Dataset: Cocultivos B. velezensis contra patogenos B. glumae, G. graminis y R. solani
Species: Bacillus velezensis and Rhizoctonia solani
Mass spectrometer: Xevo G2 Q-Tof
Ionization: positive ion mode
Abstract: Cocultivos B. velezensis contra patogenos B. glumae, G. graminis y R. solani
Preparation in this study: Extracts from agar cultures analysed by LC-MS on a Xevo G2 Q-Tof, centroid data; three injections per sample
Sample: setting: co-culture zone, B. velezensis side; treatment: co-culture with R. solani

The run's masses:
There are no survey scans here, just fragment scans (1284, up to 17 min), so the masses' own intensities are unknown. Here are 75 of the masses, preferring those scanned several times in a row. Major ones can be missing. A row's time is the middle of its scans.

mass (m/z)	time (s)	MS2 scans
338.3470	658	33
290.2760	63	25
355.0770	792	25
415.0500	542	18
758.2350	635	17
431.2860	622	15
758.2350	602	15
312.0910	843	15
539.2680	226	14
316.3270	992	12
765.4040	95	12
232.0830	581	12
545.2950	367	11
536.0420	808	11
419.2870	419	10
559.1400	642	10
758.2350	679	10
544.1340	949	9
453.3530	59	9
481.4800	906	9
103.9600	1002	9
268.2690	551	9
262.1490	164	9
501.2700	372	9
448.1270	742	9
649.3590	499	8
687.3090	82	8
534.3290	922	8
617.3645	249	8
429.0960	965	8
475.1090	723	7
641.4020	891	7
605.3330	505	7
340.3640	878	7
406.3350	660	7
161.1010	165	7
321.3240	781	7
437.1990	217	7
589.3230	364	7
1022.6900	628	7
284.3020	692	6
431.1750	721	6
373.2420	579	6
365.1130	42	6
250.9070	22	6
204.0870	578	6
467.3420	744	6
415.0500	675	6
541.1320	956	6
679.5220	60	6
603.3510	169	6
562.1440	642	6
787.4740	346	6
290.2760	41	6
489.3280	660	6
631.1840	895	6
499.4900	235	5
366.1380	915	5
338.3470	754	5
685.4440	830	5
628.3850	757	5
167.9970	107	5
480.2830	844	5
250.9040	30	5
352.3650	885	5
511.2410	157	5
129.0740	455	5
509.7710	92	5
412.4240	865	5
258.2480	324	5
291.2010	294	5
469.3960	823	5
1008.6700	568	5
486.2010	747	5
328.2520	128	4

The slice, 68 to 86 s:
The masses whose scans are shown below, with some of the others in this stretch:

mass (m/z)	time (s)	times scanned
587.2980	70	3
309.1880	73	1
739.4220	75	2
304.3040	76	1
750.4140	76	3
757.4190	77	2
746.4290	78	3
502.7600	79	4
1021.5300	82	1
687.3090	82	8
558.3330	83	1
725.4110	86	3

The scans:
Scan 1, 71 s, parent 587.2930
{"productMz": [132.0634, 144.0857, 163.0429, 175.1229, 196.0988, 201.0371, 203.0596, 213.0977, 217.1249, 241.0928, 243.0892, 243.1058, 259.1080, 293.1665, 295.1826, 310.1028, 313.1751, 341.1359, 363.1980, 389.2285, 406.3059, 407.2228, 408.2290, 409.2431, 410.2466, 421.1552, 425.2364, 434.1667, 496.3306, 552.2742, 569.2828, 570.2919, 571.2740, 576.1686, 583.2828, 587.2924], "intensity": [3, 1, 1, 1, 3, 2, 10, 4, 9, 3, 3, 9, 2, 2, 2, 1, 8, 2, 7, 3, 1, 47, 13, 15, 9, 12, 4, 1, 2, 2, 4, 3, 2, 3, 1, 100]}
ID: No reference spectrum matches. No confident formula.

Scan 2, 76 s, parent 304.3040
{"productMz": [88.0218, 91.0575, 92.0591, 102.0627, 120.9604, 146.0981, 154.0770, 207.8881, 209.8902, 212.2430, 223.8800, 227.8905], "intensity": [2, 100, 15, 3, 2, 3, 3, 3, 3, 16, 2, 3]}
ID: Best ion formula, uncertain: C21H38N+. A better scan would help confirm this. Some main peaks are unassigned, so the spectrum may be mixed.

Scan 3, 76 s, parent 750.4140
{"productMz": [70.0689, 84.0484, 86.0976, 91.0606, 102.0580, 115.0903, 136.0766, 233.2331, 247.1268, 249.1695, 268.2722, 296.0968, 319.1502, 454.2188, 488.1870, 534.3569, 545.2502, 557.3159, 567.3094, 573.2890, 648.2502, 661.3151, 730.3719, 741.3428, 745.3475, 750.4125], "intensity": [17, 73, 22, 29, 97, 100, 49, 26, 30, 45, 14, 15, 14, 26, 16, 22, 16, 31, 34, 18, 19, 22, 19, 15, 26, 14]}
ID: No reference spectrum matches. No confident formula. Small ions: 136.0766 C8H10NO+, 86.0976 C5H12N+.

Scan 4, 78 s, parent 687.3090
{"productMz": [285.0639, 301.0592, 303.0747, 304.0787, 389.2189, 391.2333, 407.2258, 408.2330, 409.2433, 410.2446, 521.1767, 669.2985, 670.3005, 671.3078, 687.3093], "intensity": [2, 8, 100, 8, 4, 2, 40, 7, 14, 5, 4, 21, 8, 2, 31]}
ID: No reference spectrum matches. Formula candidates: C40H44N2NaO7+ 0.43. Mass differences fit H2O to 669.2985.

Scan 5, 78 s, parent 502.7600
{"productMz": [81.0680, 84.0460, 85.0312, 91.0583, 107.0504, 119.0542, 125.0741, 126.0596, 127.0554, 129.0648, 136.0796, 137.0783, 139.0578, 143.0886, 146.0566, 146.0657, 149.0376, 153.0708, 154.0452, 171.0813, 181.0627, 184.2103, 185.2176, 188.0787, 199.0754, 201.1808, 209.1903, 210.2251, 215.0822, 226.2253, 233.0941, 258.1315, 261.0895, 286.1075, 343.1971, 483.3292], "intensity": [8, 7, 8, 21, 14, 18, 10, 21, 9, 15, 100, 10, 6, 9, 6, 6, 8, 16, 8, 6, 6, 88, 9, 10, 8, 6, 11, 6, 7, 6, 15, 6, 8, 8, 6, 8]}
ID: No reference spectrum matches. No confident formula. Small ions: 127.0554 C10H7+, 107.0504 C7H7O+.

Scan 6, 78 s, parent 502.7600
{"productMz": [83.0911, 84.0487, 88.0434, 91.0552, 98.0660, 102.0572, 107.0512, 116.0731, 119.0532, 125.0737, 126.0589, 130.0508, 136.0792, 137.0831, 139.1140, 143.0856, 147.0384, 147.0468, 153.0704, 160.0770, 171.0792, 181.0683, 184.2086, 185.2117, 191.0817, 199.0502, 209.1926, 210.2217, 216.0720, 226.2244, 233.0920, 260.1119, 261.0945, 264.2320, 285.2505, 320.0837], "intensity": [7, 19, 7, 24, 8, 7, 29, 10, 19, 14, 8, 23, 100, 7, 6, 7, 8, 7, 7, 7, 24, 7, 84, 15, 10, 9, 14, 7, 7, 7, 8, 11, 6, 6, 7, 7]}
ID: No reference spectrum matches. No confident formula. Small ions: 130.0508 C5H8NO3+, 91.0552 C7H7+.

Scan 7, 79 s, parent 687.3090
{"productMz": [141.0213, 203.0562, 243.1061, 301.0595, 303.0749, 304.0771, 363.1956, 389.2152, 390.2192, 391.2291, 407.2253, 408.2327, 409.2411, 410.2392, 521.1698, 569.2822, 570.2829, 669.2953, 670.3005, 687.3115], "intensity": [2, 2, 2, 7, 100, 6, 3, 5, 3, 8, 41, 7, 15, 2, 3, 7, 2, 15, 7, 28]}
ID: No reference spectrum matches. Formula candidates: C40H44N2NaO7+ 0.14; C37H43N4O9+ 0.11. Mass differences fit H2O to 669.2953.

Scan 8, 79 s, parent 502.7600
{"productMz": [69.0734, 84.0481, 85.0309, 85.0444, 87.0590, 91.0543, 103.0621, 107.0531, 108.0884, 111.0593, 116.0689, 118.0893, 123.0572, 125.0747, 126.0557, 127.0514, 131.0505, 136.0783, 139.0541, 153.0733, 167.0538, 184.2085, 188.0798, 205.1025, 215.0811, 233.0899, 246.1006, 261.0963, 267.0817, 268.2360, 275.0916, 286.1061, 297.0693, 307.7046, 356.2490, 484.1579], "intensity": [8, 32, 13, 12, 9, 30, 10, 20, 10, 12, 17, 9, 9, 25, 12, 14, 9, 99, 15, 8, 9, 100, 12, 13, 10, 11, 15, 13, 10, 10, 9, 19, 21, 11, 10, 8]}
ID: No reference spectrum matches. No confident formula. Small ions: 127.0514 C5H7N2O2+, 126.0557 C6H8NO2+, 91.0543 C7H7+.

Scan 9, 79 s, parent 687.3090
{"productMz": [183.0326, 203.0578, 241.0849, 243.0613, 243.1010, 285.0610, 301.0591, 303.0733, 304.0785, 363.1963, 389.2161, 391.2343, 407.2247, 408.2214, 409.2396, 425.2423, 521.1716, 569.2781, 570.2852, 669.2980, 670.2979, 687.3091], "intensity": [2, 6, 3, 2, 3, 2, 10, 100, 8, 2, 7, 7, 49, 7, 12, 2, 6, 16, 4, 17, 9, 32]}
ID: [M+Na]+ of C34H48O13; a weak lead is CC1CCCC=CC=CC(O)CC(O)CC=CC=CC(OC2OC(COC(=O)CCC(=O)O)C(O)C(O)C2O)CC=CC=CC(=O)O1 or something close to it.
Fragment ions: 303.0733 C12H15O9+ | 389.2161 C17H34NaO8+ | 407.2247 C26H31O4+ | 687.3091 C34H48NaO13+ precursor
Chance of each structure for C34H48O13 [M+Na]+: CC1CCCC=CC=CC(O)CC(O)CC=CC=CC(OC2OC(COC(=O)CCC(=O)O)C(O)C(O)C2O)CC=CC=CC(=O)O1 (26%) | Macrolactin W, CC1CCCC=CC=CC(O)CC(O)CC=CC=CC(OC(=O)CCC(=O)OC2OC(CO)C(O)C(O)C2O)CC=CC=CC(=O)O1 (4%) | none of these (70%)

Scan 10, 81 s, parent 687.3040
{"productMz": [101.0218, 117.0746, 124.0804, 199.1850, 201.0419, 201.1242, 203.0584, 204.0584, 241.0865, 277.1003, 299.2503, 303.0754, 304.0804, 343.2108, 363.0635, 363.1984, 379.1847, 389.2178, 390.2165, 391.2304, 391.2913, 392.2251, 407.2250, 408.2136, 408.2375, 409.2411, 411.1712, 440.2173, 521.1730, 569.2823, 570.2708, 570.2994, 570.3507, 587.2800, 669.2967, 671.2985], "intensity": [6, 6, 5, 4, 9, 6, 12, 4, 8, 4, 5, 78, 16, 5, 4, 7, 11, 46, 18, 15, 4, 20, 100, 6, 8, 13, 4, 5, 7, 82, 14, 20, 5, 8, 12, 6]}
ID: Best ion formula, uncertain: C34H48NaO13+. A better scan would help confirm this.

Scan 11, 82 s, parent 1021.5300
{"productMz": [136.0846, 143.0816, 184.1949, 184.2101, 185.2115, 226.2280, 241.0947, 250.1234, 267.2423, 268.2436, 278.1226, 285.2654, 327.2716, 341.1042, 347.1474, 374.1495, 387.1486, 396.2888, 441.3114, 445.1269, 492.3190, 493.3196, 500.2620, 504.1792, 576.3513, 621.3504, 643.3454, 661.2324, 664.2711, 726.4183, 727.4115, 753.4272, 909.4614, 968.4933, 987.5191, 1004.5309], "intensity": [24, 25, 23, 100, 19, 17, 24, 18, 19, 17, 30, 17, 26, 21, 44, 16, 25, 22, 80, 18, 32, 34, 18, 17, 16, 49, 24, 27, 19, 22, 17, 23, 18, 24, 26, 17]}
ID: Best ion formula, uncertain: C46H73N10O16+.
Fragment ions: 143.0816 C6H11N2O2+ | 250.1234 C17H16NO+ | 278.1226 C7H16N7O5+ | 327.2716 C23H35O+ | 661.2324 C23H35N9O14+• | 909.4614 C41H65N8O15+

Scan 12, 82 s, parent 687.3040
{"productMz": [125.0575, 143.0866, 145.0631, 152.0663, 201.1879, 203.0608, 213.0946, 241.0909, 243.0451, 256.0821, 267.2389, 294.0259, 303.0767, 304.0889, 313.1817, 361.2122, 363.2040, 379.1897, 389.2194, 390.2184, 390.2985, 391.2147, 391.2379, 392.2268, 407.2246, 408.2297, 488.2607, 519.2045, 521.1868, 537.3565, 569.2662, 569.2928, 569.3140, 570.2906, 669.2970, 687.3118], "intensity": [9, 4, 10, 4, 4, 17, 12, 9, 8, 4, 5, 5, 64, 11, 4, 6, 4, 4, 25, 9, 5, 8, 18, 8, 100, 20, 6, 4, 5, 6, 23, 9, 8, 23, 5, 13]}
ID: Best ion formula, uncertain: C34H48NaO13+. A better scan would help confirm this.

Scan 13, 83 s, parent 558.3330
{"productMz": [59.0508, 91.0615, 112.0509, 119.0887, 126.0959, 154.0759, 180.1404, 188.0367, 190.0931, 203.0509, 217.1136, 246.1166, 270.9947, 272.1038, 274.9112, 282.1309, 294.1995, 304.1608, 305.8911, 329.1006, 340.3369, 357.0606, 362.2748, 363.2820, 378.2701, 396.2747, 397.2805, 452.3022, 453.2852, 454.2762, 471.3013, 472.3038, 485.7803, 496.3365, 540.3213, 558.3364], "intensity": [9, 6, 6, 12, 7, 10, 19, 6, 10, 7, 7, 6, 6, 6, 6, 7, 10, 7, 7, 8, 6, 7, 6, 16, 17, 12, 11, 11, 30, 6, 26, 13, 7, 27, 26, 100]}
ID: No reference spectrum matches. No confident formula. Mass differences fit H2O to 540.3213. Small ions: 112.0509 C4H6N3O+.

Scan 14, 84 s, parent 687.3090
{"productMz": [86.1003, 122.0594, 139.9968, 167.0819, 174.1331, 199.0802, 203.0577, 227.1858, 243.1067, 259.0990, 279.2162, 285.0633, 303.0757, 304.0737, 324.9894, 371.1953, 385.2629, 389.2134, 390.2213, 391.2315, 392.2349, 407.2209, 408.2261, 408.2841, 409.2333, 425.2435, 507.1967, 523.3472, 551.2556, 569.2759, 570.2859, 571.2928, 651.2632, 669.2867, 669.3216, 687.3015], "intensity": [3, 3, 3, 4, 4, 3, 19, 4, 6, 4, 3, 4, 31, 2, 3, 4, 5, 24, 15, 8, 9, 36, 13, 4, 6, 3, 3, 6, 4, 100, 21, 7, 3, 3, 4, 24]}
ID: [M+Na]+ of C34H48O13; a weak lead is CC1CCCC=CC=CC(O)CC(O)CC=CC=CC(OC2OC(COC(=O)CCC(=O)O)C(O)C(O)C2O)CC=CC=CC(=O)O1 or something close to it.
Fragment ions: 259.0990 C15H15O4+ | 285.0633 C12H13O8+ | 385.2629 C21H37O6+ | 389.2134 C26H29O3+ | 390.2213 C26H30O3+• | 391.2315 C17H36NaO8+ | 407.2209 C24H32NaO4+ | 687.3015 C34H48NaO13+ precursor
Chance of each structure for C34H48O13 [M+Na]+: CC1CCCC=CC=CC(O)CC(O)CC=CC=CC(OC2OC(COC(=O)CCC(=O)O)C(O)C(O)C2O)CC=CC=CC(=O)O1 (25%) | Macrolactin W, CC1CCCC=CC=CC(O)CC(O)CC=CC=CC(OC(=O)CCC(=O)OC2OC(CO)C(O)C(O)C2O)CC=CC=CC(=O)O1 (4%) | none of these (71%)

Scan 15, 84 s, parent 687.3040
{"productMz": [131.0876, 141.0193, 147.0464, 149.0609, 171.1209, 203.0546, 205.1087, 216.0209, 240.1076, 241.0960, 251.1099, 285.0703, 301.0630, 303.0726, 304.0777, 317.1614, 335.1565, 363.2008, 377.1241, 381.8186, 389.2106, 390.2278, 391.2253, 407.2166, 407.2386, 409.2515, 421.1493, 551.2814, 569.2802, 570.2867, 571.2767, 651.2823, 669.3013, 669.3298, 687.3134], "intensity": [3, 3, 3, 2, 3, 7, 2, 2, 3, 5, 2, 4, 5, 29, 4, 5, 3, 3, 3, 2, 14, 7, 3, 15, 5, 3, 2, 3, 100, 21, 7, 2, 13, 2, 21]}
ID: [M+Na]+ of C34H48O13; a weak lead is CC1CCCC=CC=CC(O)CC(O)CC=CC=CC(OC2OC(COC(=O)CCC(=O)O)C(O)C(O)C2O)CC=CC=CC(=O)O1 or something close to it.
Fragment ions: 203.0546 C6H12NaO6+ | 303.0726 C12H15O9+ | 317.1614 C15H25O7+ | 389.2106 C24H30NaO3+ | 569.2802 C32H41O9+
Chance of each structure for C34H48O13 [M+Na]+: CC1CCCC=CC=CC(O)CC(O)CC=CC=CC(OC2OC(COC(=O)CCC(=O)O)C(O)C(O)C2O)CC=CC=CC(=O)O1 (7%) | Macrolactin W, CC1CCCC=CC=CC(O)CC(O)CC=CC=CC(OC(=O)CCC(=O)OC2OC(CO)C(O)C(O)C2O)CC=CC=CC(=O)O1 (3%) | none of these (90%)

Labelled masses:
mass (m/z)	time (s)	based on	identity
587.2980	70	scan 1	no label
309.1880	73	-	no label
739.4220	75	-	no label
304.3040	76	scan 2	tentatively C21H38N+ (the spectrum may be mixed)
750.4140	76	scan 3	no label
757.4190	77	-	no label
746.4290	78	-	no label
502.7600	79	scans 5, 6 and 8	no label
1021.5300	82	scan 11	tentatively C46H73N10O16+
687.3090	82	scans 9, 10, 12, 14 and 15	tentatively CC1CCCC=CC=CC(O)CC(O)CC=CC=CC(OC2OC(COC(=O)CCC(=O)O)C(O)C(O)C2O)CC=CC=CC(=O)O1 or an isomer, C34H48O13 [M+Na]+
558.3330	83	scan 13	no label
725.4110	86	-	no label